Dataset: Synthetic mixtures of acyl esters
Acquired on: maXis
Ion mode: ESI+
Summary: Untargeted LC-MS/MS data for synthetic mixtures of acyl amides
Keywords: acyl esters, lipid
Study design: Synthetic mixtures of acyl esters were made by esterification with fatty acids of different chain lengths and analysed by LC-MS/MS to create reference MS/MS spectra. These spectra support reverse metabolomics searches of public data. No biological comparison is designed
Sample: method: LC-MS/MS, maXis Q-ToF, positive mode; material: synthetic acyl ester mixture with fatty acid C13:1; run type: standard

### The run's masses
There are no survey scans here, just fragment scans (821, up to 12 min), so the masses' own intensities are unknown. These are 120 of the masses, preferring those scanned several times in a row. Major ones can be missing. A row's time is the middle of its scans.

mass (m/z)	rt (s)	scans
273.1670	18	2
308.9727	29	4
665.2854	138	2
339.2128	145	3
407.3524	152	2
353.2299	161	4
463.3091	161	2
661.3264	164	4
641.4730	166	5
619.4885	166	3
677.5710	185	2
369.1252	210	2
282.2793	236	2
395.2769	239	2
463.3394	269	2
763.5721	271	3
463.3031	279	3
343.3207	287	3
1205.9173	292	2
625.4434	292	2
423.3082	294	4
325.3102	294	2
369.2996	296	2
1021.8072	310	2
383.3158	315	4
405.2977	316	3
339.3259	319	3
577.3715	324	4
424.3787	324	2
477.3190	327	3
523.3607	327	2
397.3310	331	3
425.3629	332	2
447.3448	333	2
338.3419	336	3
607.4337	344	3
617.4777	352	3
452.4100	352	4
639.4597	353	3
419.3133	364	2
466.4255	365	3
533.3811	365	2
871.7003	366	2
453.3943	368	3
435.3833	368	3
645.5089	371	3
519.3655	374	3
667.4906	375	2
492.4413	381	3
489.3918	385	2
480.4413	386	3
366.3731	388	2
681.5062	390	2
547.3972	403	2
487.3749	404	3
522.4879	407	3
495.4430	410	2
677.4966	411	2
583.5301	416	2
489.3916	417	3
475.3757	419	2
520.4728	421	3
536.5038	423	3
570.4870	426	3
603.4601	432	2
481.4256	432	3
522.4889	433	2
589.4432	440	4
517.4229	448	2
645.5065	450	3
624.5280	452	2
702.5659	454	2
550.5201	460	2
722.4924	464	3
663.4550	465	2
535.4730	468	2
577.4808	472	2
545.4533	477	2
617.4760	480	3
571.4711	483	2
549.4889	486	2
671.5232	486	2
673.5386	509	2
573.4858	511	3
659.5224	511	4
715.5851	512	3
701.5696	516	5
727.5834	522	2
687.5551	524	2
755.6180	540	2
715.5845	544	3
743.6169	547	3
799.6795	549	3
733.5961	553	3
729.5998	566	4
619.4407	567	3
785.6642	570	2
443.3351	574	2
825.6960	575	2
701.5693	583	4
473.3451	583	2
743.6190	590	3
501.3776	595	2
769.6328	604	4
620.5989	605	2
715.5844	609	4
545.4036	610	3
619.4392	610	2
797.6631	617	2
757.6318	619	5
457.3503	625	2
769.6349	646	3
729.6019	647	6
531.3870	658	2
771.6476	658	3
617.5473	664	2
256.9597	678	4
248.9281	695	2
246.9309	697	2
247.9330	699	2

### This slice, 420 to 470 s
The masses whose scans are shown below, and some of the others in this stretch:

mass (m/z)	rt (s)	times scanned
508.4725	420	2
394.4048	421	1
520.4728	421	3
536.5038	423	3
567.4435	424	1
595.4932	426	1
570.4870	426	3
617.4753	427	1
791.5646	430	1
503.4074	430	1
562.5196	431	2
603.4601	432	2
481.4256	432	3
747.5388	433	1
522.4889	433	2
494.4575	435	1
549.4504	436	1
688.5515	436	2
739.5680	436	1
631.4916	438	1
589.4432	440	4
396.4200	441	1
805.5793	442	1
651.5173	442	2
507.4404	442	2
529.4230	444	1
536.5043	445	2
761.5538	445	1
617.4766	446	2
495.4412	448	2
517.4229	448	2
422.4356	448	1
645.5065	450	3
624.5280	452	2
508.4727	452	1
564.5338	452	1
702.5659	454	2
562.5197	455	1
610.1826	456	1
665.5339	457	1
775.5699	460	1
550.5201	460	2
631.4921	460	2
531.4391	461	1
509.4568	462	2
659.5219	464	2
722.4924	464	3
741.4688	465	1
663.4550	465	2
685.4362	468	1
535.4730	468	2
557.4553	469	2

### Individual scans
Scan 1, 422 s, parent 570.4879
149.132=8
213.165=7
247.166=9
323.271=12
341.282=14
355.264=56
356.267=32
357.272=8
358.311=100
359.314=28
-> Best ion formula, uncertain: C37H64NO3+. This scan alone may not settle the call.

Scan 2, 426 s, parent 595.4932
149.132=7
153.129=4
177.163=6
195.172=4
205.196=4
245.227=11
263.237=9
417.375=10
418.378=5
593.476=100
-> Best ion formula, uncertain: C36H67O6+.

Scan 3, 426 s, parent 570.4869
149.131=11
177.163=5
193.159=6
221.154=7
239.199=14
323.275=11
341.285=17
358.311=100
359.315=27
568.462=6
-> Best ion formula, uncertain: C37H64NO3+. This scan alone may not settle the call.

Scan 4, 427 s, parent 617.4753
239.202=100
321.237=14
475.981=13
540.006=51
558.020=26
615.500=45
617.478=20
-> Best ion formula, uncertain: C36H66NaO6+. Another ion of the same compound would help confirm this.

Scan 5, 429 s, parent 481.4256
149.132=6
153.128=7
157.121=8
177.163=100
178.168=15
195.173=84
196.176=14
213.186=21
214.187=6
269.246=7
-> Ion C30H57O4+, likely [M+H]+ of C30H56O4; structure open. Class: Fatty Acyls.
Assigned peaks: 149.132 C11H17+ | 153.128 C10H17O+ | 157.121 C9H17O2+ | 177.163 C13H21+ | 195.173 C13H23O+ | 269.246 C17H33O2+
Structure candidates for C30H56O4 [M+H]+, most likely first: CCCCCCC=CCCCCCCCCC(=O)OC(CCCCCCCCCC)CC(=O)O: 0.13 | CCCC=CCCCCCCCC(=O)OC(CCCCCCCCCCCCCC)CC(=O)O (in silico): 0.07 | not listed: 0.80

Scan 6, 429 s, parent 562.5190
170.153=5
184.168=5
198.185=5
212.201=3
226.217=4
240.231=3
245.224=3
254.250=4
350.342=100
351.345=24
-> Tentative formulas, best first: C36H68NO3+, score 0.27.

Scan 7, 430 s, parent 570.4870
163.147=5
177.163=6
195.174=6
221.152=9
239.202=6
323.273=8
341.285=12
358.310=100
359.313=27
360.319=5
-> Tentatively the lipid Cer 37:5;O3 (C37H65NO4, [M+H-H2O]+). This scan alone may not settle the call.
Assigned peaks: 163.147 C12H19+ | 177.163 C13H21+ | 195.174 C13H23O+ | 221.152 C14H21O2+ | 323.273 C24H35+ | 358.310 C24H40NO+

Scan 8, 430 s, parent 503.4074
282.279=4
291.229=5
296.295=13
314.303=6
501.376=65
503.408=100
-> Elutes with scan 5, and together they fit one molecule, C30H56O4, as [M+H]+ there and [M+Na]+ here. The ion is then C30H56NaO4+.

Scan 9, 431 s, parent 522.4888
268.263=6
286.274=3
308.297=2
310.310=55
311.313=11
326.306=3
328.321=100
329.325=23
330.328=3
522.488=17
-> Tentative formulas, best first: C33H64NO3+, score 0.81. The first would be C33H63NO3 as [M+H]+. Under C33H64NO3+: fragments: 328.321 C20H42NO2+, 310.310 C20H40NO+, 268.263 C17H34NO+.

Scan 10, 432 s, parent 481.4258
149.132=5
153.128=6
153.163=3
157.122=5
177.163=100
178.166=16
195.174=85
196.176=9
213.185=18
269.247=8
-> Ion C30H57O4+, likely [M+H]+ of C30H56O4; structure open.
Assigned peaks: 149.132 C11H17+ | 157.122 C9H17O2+ | 177.163 C13H21+ | 195.174 C13H23O+ | 269.247 C17H33O2+
Structure candidates for C30H56O4 [M+H]+, most likely first: CCCCCCC=CCCCCCCCCC(=O)OC(CCCCCCCCCC)CC(=O)O: 0.13 | CCCC=CCCCCCCCC(=O)OC(CCCCCCCCCCCCCC)CC(=O)O (in silico): 0.07 | not listed: 0.80

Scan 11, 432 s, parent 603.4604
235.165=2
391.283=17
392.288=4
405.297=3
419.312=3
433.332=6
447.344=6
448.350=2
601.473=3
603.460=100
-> Tentative formulas, best first: C35H64NaO6+, score 0.14.

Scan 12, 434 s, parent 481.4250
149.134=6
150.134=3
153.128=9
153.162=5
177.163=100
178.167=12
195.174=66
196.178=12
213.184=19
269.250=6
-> Ion C30H57O4+, likely [M+H]+ of C30H56O4; structure open. Class: Fatty Acyls.
Assigned peaks: 153.128 C10H17O+ | 177.163 C13H21+ | 195.174 C13H23O+ | 213.184 C13H25O2+
Structure candidates for C30H56O4 [M+H]+, most likely first: CCCCCCC=CCCCCCCCCC(=O)OC(CCCCCCCCCC)CC(=O)O: 0.13 | CCCC=CCCCCCCCC(=O)OC(CCCCCCCCCCCCCC)CC(=O)O (in silico): 0.07 | not listed: 0.80

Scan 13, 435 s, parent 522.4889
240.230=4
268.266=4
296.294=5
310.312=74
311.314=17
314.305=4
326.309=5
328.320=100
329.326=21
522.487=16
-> Best ion formula, uncertain: C33H64NO3+. This scan alone may not settle the call.

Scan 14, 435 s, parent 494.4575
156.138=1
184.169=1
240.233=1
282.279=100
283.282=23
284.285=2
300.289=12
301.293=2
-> Ion C31H60NO3+, likely [M+H]+ of C31H59NO3; structure open. This scan alone may not settle the call.
Assigned peaks: 282.279 C18H36NO+ | 300.289 C18H38NO2+

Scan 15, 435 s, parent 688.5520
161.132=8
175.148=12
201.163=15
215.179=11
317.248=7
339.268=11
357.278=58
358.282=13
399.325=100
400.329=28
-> Best ion formula, uncertain: C42H74NO6+.
Assigned peaks: 161.132 C12H17+ | 175.148 C13H19+ | 201.163 C15H21+ | 215.179 C16H23+ | 339.268 C24H35O+ | 357.278 C24H37O2+ | 399.325 C27H43O2+

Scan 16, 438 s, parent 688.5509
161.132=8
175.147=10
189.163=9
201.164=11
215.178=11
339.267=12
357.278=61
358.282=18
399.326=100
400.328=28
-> Best ion formula, uncertain: C42H74NO6+.
Assigned peaks: 161.132 C12H17+ | 175.147 C13H19+ | 189.163 C14H21+ | 215.178 C16H23+ | 339.267 C24H35O+ | 357.278 C24H37O2+ | 399.326 C27H43O2+

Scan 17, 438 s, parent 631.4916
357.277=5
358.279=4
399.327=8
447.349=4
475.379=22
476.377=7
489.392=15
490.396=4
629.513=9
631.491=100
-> Best ion formula, uncertain: C37H68NaO6+. Another ion of the same compound would help confirm this.

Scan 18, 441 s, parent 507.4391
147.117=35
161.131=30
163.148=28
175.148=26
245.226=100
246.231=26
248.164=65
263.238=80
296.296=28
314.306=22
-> Low-mass fragments fit 163.148 C12H19+, 147.117 C11H15+.

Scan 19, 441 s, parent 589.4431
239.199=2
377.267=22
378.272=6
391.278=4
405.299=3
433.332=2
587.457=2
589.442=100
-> Best ion formula, uncertain: C34H62NaO6+. This scan alone may not settle the call.
Assigned peaks: 239.199 C15H27O2+ | 405.299 C25H41O4+ | 433.332 C27H45O4+ | 589.442 C34H62NaO6+ precursor

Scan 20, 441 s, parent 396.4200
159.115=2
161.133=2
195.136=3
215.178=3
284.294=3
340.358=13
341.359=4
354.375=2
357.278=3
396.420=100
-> Best ion formula, uncertain: C26H54NO+.

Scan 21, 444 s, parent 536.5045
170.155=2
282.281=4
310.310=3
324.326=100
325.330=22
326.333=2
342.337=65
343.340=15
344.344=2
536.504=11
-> Tentative formulas, best first: C34H66NO3+, score 0.79. The first would be C34H65NO3 as [M+H]+. Under C34H66NO3+: fragment formulas: 342.337 C21H44NO2+, 324.326 C21H42NO+.

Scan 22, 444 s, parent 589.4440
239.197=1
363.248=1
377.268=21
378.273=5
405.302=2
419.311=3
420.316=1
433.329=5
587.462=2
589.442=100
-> Ion C34H62NaO6+, likely [M+Na]+ of C34H62O6; structure open. This scan alone may not settle the call.
Assigned peaks: 239.197 C13H28NaO2+ | 377.268 C23H37O4+ | 433.329 C25H46NaO4+ | 589.442 C34H62NaO6+ precursor

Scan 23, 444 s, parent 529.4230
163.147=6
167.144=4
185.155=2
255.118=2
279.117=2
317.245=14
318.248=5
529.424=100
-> The ion is C32H58NaO4+. Another ion of the same compound would help confirm this.

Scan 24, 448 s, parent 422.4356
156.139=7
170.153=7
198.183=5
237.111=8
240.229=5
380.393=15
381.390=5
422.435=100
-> The ion is C28H56NO+. This scan alone may not settle the call.

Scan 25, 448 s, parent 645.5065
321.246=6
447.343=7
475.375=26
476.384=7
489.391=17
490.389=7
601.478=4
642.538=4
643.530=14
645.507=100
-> Best ion formula, uncertain: C38H70NaO6+. This scan alone may not settle the call.
Assigned peaks: 447.343 C26H48NaO4+ | 475.375 C28H52NaO4+ | 601.478 C36H66NaO5+ (loss of C2H4O) | 645.507 C38H70NaO6+ precursor
Structure candidates for C38H70O6 [M+Na]+, most likely first: CCCCCCC(O)CC=CCCCCCCCC(=O)OCCOC(=O)CCCCCCCC=CCC(O)CCCCCC: 0.17 | not listed: 0.83

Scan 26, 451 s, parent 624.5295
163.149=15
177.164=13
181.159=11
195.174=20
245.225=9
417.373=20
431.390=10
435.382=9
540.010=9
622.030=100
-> Unassigned.

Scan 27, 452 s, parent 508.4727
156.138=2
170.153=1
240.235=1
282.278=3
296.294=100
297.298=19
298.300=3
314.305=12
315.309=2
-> Best ion formula, uncertain: C32H62NO3+.
Assigned peaks: 296.294 C19H38NO+ | 314.305 C19H40NO2+

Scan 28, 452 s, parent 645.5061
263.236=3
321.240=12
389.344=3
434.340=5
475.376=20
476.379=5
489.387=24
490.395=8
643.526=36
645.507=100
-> Best ion formula, uncertain: C38H70NaO6+. This scan alone may not settle the call.

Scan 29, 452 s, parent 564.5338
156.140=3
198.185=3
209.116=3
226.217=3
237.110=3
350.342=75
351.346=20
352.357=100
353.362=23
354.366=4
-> Tentative formulas, best first: C36H70NO3+, score 0.30.

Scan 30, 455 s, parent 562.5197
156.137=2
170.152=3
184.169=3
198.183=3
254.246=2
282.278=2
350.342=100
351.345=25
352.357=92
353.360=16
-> Best ion formula, uncertain: C36H68NO3+.
Assigned peaks: 350.342 C23H44NO+ | 352.357 C23H46NO+

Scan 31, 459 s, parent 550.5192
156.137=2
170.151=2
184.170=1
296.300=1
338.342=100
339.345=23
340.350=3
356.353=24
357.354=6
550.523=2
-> Best ion formula, uncertain: C35H68NO3+. This scan alone may not settle the call.
Assigned peaks: 338.342 C22H44NO+ | 550.523 C35H68NO3+ precursor

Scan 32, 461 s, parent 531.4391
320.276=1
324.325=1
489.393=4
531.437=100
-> Best ion formula, uncertain: C32H60NaO4+. This scan alone may not settle the call.

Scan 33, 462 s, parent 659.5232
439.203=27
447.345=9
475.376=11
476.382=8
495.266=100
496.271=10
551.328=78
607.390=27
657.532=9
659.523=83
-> Best ion formula, uncertain: C39H72NaO6+. This scan alone may not settle the call. Much of the strong signal is not assigned to this ion.

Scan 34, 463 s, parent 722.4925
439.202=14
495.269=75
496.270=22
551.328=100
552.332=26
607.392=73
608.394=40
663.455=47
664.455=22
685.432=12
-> Tentative formulas, best first: C51H64NO2+, score 0.09.

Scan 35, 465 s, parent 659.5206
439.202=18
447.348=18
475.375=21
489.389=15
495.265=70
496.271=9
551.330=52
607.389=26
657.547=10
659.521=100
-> Best ion formula, uncertain: C39H72NaO6+. This scan alone may not settle the call. Much of the strong signal is not assigned to this ion.

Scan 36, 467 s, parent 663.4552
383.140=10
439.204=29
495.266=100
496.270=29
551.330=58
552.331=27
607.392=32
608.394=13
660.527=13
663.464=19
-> The ion is C42H64O4P+.

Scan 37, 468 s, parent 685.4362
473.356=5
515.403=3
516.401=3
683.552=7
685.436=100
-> The ion is C42H63NaO4P+. Another ion of the same compound would help confirm this.

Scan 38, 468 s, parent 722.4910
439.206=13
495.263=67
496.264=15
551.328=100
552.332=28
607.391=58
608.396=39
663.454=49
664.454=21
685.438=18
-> Tentative formulas, best first: C44H69NO5P+, score 0.15.

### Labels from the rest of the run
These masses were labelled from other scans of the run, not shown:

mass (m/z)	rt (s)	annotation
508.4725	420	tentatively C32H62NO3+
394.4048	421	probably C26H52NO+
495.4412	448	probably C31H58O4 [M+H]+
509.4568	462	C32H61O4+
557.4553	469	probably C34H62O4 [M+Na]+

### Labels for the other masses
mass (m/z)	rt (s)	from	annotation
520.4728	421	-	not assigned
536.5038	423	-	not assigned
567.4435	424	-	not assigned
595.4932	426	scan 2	tentatively C36H67O6+
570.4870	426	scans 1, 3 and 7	tentatively Cer 37:5;O3, C37H65NO4 [M+H-H2O]+
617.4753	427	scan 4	tentatively C36H66NaO6+
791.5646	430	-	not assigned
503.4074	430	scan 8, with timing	probably [M+Na]+ of the molecule that gives 481.4256 (C30H56O4)
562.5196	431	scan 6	not assigned
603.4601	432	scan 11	not assigned
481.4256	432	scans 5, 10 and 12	probably C30H56O4 [M+H]+
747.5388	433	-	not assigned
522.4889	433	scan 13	tentatively C33H64NO3+
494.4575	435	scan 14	probably C31H59NO3 [M+H]+
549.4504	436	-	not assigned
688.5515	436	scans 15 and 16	tentatively C42H74NO6+
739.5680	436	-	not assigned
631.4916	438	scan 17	tentatively C37H68NaO6+
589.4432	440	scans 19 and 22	probably C34H62O6 [M+Na]+
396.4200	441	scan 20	tentatively C26H54NO+
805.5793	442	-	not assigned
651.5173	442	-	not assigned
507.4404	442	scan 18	not assigned
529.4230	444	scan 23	probably C32H58NaO4+
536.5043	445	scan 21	not assigned
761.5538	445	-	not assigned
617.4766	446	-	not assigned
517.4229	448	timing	probably [M+Na]+ of the molecule that gives 495.4412 (C31H58O4)
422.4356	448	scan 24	probably C28H56NO+
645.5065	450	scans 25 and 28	tentatively C38H70NaO6+
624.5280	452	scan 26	not assigned
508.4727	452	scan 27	tentatively C32H62NO3+
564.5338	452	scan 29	not assigned
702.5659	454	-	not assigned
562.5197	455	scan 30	tentatively C36H68NO3+
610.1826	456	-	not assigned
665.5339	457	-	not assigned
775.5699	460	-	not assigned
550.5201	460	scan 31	tentatively C35H68NO3+
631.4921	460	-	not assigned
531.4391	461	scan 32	tentatively C32H60NaO4+
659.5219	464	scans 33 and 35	tentatively C39H72NaO6+ (the spectrum may be mixed)
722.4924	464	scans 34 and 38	not assigned
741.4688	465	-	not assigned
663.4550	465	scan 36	probably C42H64O4P+
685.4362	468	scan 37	probably C42H63NaO4P+
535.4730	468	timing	probably [M+H]+ of the molecule that gives 557.4553 (C34H62O4)

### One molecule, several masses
- At 432 s, 2 masses probably come from one molecule, C30H56O4: 481.4256 [M+H]+ and 503.4074 [M+Na]+.
- At 448 s, 2 masses probably come from one molecule, C31H58O4: 495.4412 [M+H]+ and 517.4229 [M+Na]+.
- At 469 s, 2 masses probably come from one molecule, C34H62O4: 557.4553 [M+Na]+ and 535.4730 [M+H]+.